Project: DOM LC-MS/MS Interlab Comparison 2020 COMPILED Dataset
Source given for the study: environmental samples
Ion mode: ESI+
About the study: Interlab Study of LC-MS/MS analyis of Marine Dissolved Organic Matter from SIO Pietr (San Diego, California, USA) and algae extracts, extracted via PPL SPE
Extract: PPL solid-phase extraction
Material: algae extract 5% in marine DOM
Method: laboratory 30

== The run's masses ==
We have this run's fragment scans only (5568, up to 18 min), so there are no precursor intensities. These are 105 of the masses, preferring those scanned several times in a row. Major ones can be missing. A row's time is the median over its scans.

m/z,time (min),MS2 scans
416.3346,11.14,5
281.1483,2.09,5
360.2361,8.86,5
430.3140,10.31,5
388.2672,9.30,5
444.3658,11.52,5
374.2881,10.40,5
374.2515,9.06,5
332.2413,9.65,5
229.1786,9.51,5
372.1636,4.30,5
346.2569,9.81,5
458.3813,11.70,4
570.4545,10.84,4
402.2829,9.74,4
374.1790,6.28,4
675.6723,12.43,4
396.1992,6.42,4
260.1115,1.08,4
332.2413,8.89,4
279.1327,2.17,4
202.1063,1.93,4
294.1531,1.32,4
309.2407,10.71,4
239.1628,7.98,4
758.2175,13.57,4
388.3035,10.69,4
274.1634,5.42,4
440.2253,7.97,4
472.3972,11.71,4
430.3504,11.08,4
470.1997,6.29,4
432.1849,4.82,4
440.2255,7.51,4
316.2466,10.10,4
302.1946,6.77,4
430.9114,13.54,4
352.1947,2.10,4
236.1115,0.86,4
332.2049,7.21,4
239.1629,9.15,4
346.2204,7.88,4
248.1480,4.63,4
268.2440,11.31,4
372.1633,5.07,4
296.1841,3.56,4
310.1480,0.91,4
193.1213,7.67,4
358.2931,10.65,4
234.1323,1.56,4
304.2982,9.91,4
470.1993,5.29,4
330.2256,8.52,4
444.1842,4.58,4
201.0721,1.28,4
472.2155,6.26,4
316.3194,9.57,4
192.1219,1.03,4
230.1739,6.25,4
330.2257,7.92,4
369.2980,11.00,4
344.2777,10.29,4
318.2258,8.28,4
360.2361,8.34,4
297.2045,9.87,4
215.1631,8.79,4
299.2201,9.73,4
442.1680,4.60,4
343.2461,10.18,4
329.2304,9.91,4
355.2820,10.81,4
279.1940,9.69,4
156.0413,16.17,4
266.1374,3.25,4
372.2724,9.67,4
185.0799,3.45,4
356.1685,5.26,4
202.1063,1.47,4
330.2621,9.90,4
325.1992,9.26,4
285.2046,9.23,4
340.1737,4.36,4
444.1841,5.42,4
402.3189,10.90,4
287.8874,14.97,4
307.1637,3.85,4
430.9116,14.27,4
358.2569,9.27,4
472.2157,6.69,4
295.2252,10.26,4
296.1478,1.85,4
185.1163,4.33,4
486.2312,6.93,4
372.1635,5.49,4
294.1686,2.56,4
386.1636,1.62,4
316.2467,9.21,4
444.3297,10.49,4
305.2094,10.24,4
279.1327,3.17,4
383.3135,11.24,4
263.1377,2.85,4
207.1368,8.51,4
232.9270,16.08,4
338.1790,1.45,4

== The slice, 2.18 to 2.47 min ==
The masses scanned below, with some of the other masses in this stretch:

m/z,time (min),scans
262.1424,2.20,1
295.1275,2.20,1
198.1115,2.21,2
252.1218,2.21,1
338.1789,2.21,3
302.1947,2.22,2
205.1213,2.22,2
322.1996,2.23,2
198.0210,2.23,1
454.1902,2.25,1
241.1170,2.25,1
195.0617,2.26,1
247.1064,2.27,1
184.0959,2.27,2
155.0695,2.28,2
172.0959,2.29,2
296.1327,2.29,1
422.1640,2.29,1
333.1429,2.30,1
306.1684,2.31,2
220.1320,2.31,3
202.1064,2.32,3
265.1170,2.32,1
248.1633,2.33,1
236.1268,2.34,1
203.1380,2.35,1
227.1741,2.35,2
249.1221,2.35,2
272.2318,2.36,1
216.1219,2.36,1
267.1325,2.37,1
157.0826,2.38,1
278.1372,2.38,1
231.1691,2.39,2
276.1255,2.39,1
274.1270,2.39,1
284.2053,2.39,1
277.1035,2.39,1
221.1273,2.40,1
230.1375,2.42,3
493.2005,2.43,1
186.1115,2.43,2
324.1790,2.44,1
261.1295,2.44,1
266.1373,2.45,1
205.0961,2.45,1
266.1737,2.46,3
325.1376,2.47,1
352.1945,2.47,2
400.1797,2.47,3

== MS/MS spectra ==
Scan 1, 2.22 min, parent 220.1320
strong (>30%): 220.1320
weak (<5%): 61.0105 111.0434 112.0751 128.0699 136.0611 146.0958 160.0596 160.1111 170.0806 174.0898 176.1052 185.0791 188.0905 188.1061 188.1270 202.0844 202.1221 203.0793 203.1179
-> Composition C13H18NO2+; not identified further. This scan alone may not settle the call.

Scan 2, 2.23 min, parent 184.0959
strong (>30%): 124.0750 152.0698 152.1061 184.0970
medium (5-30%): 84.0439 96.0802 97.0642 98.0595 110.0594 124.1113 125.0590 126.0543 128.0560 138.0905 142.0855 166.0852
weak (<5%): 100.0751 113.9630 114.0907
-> Composition C9H14NO3+; not identified further.
Assigned peaks:
  184.0970 precursor
  166.0852 C9H12NO2+ loss of H2O
  152.0698 C8H10NO2+ loss of CH4O
  142.0855 C7H12NO2+ loss of C2H2O
  138.0905 C8H12NO+ loss of CH2O2
  126.0543 C6H8NO2+ loss of C3H6O
  125.0590 C7H9O2+ loss of C2H5NO
  124.0750 C7H10NO+ loss of C2H4O2
  114.0907 C6H12NO+ loss of C3H2O2
  110.0594 C6H8NO+ loss of C3H6O2
  100.0751 C5H10NO+ loss of C4H4O2
  98.0595 C5H8NO+ loss of C4H6O2
  97.0642 C6H9O+ loss of C3H5NO2
  96.0802 C6H10N+ loss of C3H4O3
  84.0439 C4H6NO+

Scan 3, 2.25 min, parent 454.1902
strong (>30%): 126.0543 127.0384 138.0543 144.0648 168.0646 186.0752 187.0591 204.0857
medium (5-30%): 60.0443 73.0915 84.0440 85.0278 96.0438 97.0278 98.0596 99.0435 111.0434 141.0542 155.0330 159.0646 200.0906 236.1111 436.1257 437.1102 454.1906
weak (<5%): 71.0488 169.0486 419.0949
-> C18H32NO12+; most likely C18H31NO12 as [M+H]+. No structure assigned.
Assigned peaks:
  454.1906 precursor
  236.1111 C9H18NO6+
  204.0857 C8H14NO5+
  200.0906 C9H14NO4+
  187.0591 C8H11O5+
  186.0752 C8H12NO4+
  169.0486 C8H9O4+
  168.0646 C8H10NO3+
  159.0646 C7H11O4+
  155.0330 C7H7O4+
  144.0648 C6H10NO3+
  141.0542 C7H9O3+
  138.0543 C7H8NO2+
  127.0384 C6H7O3+
  126.0543 C6H8NO2+
  111.0434 C6H7O2+
  99.0435 C5H7O2+
  98.0596 C5H8NO+
  97.0278 C5H5O2+
  96.0438 C5H6NO+
  85.0278 C4H5O2+
  84.0440 C4H6NO+
  71.0488 C4H7O+
  60.0443 C2H6NO+

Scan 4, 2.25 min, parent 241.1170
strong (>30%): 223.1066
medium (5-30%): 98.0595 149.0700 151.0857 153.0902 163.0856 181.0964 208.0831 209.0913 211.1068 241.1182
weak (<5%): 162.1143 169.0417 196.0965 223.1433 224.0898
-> C11H17N2O4+; most likely C11H16N2O4 as [M+H]+. No structure assigned. Class: Benzene and substituted derivatives.
Assigned peaks:
  241.1182 precursor
  224.0898 C11H14NO4+ loss of NH3
  223.1066 C11H15N2O3+ loss of H2O
  211.1068 C10H15N2O3+ loss of CH2O
  209.0913 C10H13N2O3+ loss of CH4O
  208.0831 C10H12N2O3+•
  196.0965 C10H14NO3+ loss of CH3NO
  181.0964 C9H13N2O2+ loss of C2H4O2
  163.0856 C9H11N2O+ loss of C2H6O3
  151.0857 C8H11N2O+ loss of C3H6O3
  149.0700 C8H9N2O+ loss of C3H8O3
  98.0595 C5H8NO+

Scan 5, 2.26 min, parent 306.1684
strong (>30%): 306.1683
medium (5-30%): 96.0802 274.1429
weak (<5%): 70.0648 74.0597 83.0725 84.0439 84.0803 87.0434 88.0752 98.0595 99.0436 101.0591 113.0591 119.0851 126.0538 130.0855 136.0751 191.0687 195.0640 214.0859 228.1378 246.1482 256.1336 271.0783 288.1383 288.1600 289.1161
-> C17H24NO4+; most likely C17H23NO4 as [M+H]+. No structure assigned.
Ranked candidates for C17H23NO4 [M+H]+:
  COC1CC=C2CCN3CCCC4(O)COC(=O)C=C4C23C1 0.18
  none of these 0.82
Assigned peaks:
  306.1683 precursor
  274.1429 C16H20NO3+ loss of CH4O
  246.1482 C15H20NO2+ loss of C2H4O2
  228.1378 C15H18NO+ loss of C2H6O3
  195.0640 C10H11O4+
  191.0687 C11H11O3+
  136.0751 C8H10NO+
  130.0855 C6H12NO2+
  126.0538 C6H8NO2+
  119.0851 C9H11+
  113.0591 C6H9O2+
  101.0591 C5H9O2+
  99.0436 C5H7O2+
  98.0595 C5H8NO+
  96.0802 C6H10N+
  88.0752 C4H10NO+
  87.0434 C4H7O2+
  84.0803 C5H10N+
  84.0439 C4H6NO+
  74.0597 C3H8NO+
  70.0648 C4H8N+

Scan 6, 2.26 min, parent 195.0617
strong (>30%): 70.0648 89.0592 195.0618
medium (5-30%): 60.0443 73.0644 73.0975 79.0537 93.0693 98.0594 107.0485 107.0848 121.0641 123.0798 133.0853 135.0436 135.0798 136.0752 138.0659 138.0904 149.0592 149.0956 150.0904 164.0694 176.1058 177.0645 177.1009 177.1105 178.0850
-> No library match. No confident formula. Small ions: 138.0659 C6H8N3O+, 123.0798 C8H11O+, 93.0693 C7H9+, 89.0592 C4H9O2+, 79.0537 C6H7+, 73.0644 C4H9O+, 60.0443 C2H6NO+. Possible markers: 89.0592 (polyethylene glycol unit).

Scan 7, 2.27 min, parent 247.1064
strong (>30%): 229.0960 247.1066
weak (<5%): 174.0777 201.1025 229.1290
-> Composition C13H15N2O3+; not identified further.
Assigned peaks:
  247.1066 precursor
  229.0960 C13H13N2O2+ loss of H2O

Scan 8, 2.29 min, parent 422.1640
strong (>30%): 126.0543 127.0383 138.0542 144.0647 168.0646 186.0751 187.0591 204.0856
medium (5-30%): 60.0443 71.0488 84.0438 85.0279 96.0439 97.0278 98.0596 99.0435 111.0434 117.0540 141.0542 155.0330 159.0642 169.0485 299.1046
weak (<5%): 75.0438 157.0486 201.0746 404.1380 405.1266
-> Composition C17H28NO11+; not identified further. Class: Organooxygen compounds.
Assigned peaks:
  204.0856 C8H14NO5+
  201.0746 C9H13O5+
  187.0591 C8H11O5+
  186.0751 C8H12NO4+
  169.0485 C8H9O4+
  168.0646 C8H10NO3+
  159.0642 C7H11O4+
  157.0486 C7H9O4+
  155.0330 C7H7O4+
  144.0647 C6H10NO3+
  141.0542 C7H9O3+
  138.0542 C7H8NO2+
  127.0383 C6H7O3+
  126.0543 C6H8NO2+
  117.0540 C5H9O3+
  111.0434 C6H7O2+
  99.0435 C5H7O2+
  98.0596 C5H8NO+
  97.0278 C5H5O2+
  96.0439 C5H6NO+
  85.0279 C4H5O2+
  84.0438 C4H6NO+
  75.0438 C3H7O2+
  71.0488 C4H7O+
  60.0443 C2H6NO+

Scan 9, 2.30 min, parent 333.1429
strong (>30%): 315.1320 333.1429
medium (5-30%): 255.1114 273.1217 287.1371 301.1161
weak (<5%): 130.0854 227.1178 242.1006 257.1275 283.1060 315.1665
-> C17H21N2O5+; most likely C17H20N2O5 as [M+H]+. No structure assigned.
Assigned peaks:
  333.1429 precursor
  315.1320 C17H19N2O4+ loss of H2O
  301.1161 C16H17N2O4+ loss of CH4O
  287.1371 C16H19N2O3+ loss of CH2O2
  283.1060 C16H15N2O3+
  273.1217 C15H17N2O3+ loss of C2H4O2
  257.1275 C15H17N2O2+ loss of C2H4O3
  255.1114 C15H15N2O2+ loss of C2H6O3
  242.1006 C11H16NO5+ loss of C6H5N
  130.0854 C6H12NO2+

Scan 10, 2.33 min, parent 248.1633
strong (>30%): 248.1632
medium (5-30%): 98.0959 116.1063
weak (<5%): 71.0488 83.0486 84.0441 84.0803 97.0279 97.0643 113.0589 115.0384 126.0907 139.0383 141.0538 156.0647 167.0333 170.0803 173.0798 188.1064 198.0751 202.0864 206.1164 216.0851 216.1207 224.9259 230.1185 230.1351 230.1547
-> C15H22NO2+; most likely C15H21NO2 as [M+H]+. No structure assigned.
Ranked candidates for C15H21NO2 [M+H]+:
  Indenolol, CC(C)NCC(O)COc1cccc2c1C=CC2 0.12
  none of these 0.88
Assigned peaks:
  248.1632 precursor
  206.1164 C12H16NO2+ loss of C3H6
  188.1064 C12H14NO+ loss of C3H8O
  126.0907 C7H12NO+
  116.1063 C6H14NO+
  113.0589 C6H9O2+
  98.0959 C6H12N+
  97.0643 C6H9O+
  97.0279 C5H5O2+
  84.0803 C5H10N+
  84.0441 C4H6NO+
  83.0486 C5H7O+
  71.0488 C4H7O+

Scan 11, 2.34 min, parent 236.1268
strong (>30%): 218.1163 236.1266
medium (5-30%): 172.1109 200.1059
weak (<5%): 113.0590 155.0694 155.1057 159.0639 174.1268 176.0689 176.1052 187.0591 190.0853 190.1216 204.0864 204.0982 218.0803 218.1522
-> C13H18NO3+; most likely C13H17NO3 as [M+H]+. No structure assigned.
Ranked candidates for C13H17NO3 [M+H]+:
  Virosine B, O=C1C=C2CC3C(O)CC2(O1)C1CCCCN31 0.08
  O=C1C=C2CC(O)C3CC2(O1)C1CCCCN31 0.04
  none of these 0.88
Assigned peaks:
  236.1266 precursor
  218.1163 C13H16NO2+ loss of H2O
  200.1059 C13H14NO+ loss of 2 H2O
  190.1216 C12H16NO+ loss of CH2O2
  190.0853 C11H12NO2+ loss of C2H6O
  176.1052 C11H14NO+ loss of C2H4O2
  176.0689 C10H10NO2+ loss of C3H8O
  174.1268 C12H16N+ loss of CH2O3
  172.1109 C12H14N+ loss of CH2O2 + H2O
  155.1057 C9H15O2+ loss of C4H3NO
  155.0694 C8H11O3+ loss of C5H7N
  113.0590 C6H9O2+

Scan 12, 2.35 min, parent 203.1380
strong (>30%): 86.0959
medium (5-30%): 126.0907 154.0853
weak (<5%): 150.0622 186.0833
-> C9H19N2O3+; most likely C9H18N2O3 as [M+H]+. No structure assigned. Class: Carboxylic acids and derivatives.
Ranked candidates for C9H18N2O3 [M+H]+:
  Leu-ala, CC(C)CC(N)C(=O)NC(C)C(=O)O 0.21
  Ala-Ile, CCC(C)C(NC(=O)C(C)N)C(=O)O 0.20
  H-ile-ala-oh, CCC(C)C(N)C(=O)NC(C)C(=O)O 0.03
  none of these 0.56
Assigned peaks:
  154.0853 C8H12NO2+
  126.0907 C7H12NO+ loss of C2H7NO2
  86.0959 C5H12N+

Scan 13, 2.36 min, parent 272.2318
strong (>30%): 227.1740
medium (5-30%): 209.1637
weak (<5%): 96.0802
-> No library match. Formula candidates: C14H30N3O2+ 0.78. If right, neutral C14H29N3O2, [M+H]+. Under C14H30N3O2+: fragment formulas: 227.1740 C12H23N2O2+, 209.1637 C12H21N2O+, 96.0802 C6H10N+. Mass differences fit C2H7N to 227.1740.

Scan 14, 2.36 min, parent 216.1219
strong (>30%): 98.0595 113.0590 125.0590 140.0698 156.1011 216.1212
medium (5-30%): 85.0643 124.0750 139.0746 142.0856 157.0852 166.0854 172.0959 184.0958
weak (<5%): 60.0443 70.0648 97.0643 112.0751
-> Composition C10H18NO4+; not identified further.
Assigned peaks:
  216.1212 precursor
  184.0958 C9H14NO3+ loss of CH4O
  172.0959 C8H14NO3+ loss of C2H4O
  166.0854 C9H12NO2+
  157.0852 C8H13O3+ loss of C2H5NO
  156.1011 C8H14NO2+ loss of C2H4O2
  142.0856 C7H12NO2+ loss of C3H6O2
  140.0698 C7H10NO2+ loss of C3H8O2
  139.0746 C8H11O2+ loss of C2H7NO2
  125.0590 C7H9O2+ loss of C3H9NO2
  124.0750 C7H10NO+ loss of C3H8O3
  113.0590 C6H9O2+
  112.0751 C6H10NO+
  98.0595 C5H8NO+
  97.0643 C6H9O+
  85.0643 C5H9O+
  70.0648 C4H8N+
  60.0443 C2H6NO+

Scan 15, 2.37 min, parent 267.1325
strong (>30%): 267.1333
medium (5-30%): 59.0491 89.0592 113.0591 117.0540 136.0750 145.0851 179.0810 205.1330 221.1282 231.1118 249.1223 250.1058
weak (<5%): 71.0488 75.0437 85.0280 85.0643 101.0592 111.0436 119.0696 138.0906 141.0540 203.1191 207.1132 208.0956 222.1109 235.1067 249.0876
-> C13H19N2O4+; most likely C13H18N2O4 as [M+H]+. No structure assigned.
Ranked candidates for C13H18N2O4 [M+H]+:
  jenamidine B, CC(=CC(C)O)C1=CC(=O)N2CCCC(=O)C2(O)N1 0.19
  Jenamidine C, CCC=C(CO)C1=CC(=O)N2CCCC(=O)C2(O)N1 0.10
  CCC=C(CO)C(=O)NC1=CC(=O)C2(O)CCCN12 0.05
  2-(4-aminobutanoylamino)-3-(4-hydroxyphenyl)propanoic acid, NCCCC(=O)NC(Cc1ccc(O)cc1)C(=O)O 0.05
  CC(CC(N)=O)NC(Cc1ccc(O)cc1)C(=O)O 0.04
  none of these 0.57
Assigned peaks:
  267.1333 precursor
  250.1058 C13H16NO4+ loss of NH3
  249.1223 C13H17N2O3+ loss of H2O
  235.1067 C12H15N2O3+ loss of CH4O
  231.1118 C13H15N2O2+ loss of 2 H2O
  222.1109 C12H16NO3+ loss of CH3NO
  221.1282 C12H17N2O2+ loss of CH2O2
  208.0956 C11H14NO3+ loss of C2H5NO
  205.1330 C12H17N2O+ loss of CH2O3
  179.0810 C9H11N2O2+ loss of C4H8O2
  145.0851 C7H13O3+
  141.0540 C7H9O3+
  138.0906 C8H12NO+
  136.0750 C8H10NO+
  119.0696 C5H11O3+
  117.0540 C5H9O3+
  113.0591 C6H9O2+
  111.0436 C6H7O2+
  101.0592 C5H9O2+
  89.0592 C4H9O2+
  85.0643 C5H9O+
  85.0280 C4H5O2+
  75.0437 C3H7O2+
  71.0488 C4H7O+
  59.0491 C3H7O+

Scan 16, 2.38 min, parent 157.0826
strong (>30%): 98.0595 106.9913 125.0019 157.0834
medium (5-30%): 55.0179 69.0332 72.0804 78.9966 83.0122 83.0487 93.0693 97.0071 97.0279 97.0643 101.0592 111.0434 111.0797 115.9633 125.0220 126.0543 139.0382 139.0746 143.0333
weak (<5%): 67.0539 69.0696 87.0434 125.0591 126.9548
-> Ion formula probably C6H14NaO3+. Some main peaks are unassigned, so the spectrum may be mixed.

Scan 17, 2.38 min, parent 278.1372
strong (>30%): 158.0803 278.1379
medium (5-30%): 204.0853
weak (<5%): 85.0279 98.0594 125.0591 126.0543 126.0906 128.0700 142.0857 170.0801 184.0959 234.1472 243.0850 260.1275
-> Composition C15H20NO4+; not identified further.
Assigned peaks:
  278.1379 precursor
  260.1275 C15H18NO3+ loss of H2O
  234.1472 C14H20NO2+ loss of CO2
  184.0959 C9H14NO3+ loss of C6H6O
  170.0801 C8H12NO3+
  158.0803 C7H12NO3+
  142.0857 C7H12NO2+
  128.0700 C6H10NO2+
  126.0906 C7H12NO+
  126.0543 C6H8NO2+
  125.0591 C7H9O2+
  98.0594 C5H8NO+
  85.0279 C4H5O2+

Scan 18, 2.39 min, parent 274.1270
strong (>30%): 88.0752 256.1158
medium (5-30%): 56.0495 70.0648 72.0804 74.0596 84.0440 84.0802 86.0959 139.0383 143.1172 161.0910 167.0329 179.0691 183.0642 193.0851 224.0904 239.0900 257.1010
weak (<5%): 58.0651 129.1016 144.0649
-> Composition C12H20NO6+; not identified further.
Assigned peaks:
  257.1010 C12H17O6+ loss of NH3
  256.1158 C12H18NO5+ loss of H2O
  239.0900 C12H15O5+ loss of H2O + NH3
  224.0904 C11H14NO4+
  193.0851 C11H13O3+
  183.0642 C9H11O4+ loss of C3H9NO2
  179.0691 C10H11O3+
  144.0649 C6H10NO3+
  139.0383 C7H7O3+
  88.0752 C4H10NO+
  86.0959 C5H12N+
  84.0802 C5H10N+
  84.0440 C4H6NO+
  74.0596 C3H8NO+
  72.0804 C4H10N+
  70.0648 C4H8N+
  58.0651 C3H8N+
  56.0495 C3H6N+

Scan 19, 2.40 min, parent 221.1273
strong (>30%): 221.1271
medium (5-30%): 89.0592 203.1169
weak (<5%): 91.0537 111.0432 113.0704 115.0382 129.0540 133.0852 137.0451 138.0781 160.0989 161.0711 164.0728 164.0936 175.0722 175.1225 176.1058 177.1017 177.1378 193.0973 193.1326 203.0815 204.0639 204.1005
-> Composition C12H17N2O2+; not identified further.
Assigned peaks:
  221.1271 precursor
  204.1005 C12H14NO2+ loss of NH3
  203.1169 C12H15N2O+ loss of H2O
  193.1326 C11H17N2O+ loss of CO
  177.1378 C11H17N2+ loss of CO2
  177.1017 C10H13N2O+ loss of C2H4O
  176.1058 C11H14NO+ loss of CH3NO
  175.1225 C11H15N2+ loss of CH2O2
  164.0936 C9H12N2O+•
  113.0704 C5H9N2O+
  111.0432 C6H7O2+
  91.0537 C7H7+

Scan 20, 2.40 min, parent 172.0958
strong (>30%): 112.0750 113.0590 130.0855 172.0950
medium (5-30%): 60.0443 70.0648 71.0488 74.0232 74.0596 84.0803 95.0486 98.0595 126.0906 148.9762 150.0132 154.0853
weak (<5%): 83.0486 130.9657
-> Composition C8H14NO3+; not identified further.
Assigned peaks:
  172.0950 precursor
  154.0853 C8H12NO2+ loss of H2O
  130.0855 C6H12NO2+ loss of C2H2O
  126.0906 C7H12NO+ loss of CH2O2
  113.0590 C6H9O2+ loss of C2H5NO
  112.0750 C6H10NO+ loss of C2H4O2
  98.0595 C5H8NO+ loss of C3H6O2
  95.0486 C6H7O+ loss of C2H7NO2
  84.0803 C5H10N+ loss of C3H4O3
  83.0486 C5H7O+ loss of C3H7NO2
  74.0596 C3H8NO+ loss of C5H6O2
  74.0232 C2H4NO2+ loss of C6H10O
  71.0488 C4H7O+
  70.0648 C4H8N+
  60.0443 C2H6NO+

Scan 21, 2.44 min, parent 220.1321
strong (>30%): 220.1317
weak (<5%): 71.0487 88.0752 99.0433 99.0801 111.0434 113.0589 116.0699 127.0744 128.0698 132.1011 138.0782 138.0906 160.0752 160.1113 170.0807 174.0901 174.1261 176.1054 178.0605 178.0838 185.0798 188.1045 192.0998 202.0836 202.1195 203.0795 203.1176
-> C13H18NO2+; most likely C13H17NO2 as [M+H]+. No structure assigned.
Assigned peaks:
  220.1317 precursor
  176.1054 C11H14NO+ loss of C2H4O
  174.1261 C12H16N+ loss of CH2O2
  174.0901 C11H12NO+ loss of C2H6O
  160.1113 C11H14N+ loss of C2H4O2
  160.0752 C10H10NO+ loss of C3H8O
  138.0906 C8H12NO+ loss of C5H6O
  132.1011 C6H14NO2+ loss of C7H4
  128.0698 C6H10NO2+ loss of C7H8
  127.0744 C7H11O2+ loss of C6H7N
  116.0699 C5H10NO2+
  113.0589 C6H9O2+
  111.0434 C6H7O2+
  99.0801 C6H11O+
  99.0433 C5H7O2+
  88.0752 C4H10NO+
  71.0487 C4H7O+

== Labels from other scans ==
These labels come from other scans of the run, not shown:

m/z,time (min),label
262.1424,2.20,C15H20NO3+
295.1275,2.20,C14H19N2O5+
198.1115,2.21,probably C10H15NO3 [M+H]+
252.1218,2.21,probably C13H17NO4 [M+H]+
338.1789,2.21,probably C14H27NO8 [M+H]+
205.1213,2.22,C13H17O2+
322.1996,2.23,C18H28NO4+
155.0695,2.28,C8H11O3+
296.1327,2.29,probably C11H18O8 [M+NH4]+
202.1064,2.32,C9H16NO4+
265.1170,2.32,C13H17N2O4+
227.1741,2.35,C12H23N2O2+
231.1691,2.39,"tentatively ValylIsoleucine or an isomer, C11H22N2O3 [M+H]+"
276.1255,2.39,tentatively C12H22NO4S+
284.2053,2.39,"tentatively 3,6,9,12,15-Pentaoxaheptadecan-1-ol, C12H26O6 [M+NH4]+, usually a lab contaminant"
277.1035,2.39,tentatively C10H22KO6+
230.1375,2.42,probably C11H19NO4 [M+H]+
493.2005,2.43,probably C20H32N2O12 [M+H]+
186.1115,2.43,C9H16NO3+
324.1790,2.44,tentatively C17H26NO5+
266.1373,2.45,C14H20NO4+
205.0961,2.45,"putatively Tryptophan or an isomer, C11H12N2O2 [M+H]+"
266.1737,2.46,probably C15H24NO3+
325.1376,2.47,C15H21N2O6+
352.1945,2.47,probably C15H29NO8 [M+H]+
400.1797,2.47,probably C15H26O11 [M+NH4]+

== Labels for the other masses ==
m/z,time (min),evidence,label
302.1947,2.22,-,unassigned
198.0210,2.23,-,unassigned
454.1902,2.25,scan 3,probably C18H31NO12 [M+H]+
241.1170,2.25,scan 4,probably C11H16N2O4 [M+H]+
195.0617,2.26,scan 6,unassigned
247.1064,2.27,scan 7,C13H15N2O3+
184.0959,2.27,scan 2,C9H14NO3+
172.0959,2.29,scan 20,C8H14NO3+
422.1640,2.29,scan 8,C17H28NO11+
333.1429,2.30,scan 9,probably C17H20N2O5 [M+H]+
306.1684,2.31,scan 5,probably C17H23NO4 [M+H]+
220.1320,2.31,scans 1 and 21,probably C13H17NO2 [M+H]+
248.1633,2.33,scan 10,probably C15H21NO2 [M+H]+
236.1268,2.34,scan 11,probably C13H17NO3 [M+H]+
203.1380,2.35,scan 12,probably C9H18N2O3 [M+H]+
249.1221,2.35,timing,probably [M+H-H2O]+ of the molecule that gives 267.1325 (C13H18N2O4)
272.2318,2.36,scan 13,unassigned
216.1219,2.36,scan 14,C10H18NO4+
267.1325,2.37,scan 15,probably C13H18N2O4 [M+H]+
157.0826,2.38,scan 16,tentatively C6H14NaO3+ (the spectrum may be mixed)
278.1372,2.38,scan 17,C15H20NO4+
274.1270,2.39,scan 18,C12H20NO6+
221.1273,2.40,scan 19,C12H17N2O2+
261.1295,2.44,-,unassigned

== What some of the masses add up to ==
- At 2.37 min, 2 masses probably come from one molecule, C13H18N2O4: 267.1325 [M+H]+ and 249.1221 [M+H-H2O]+.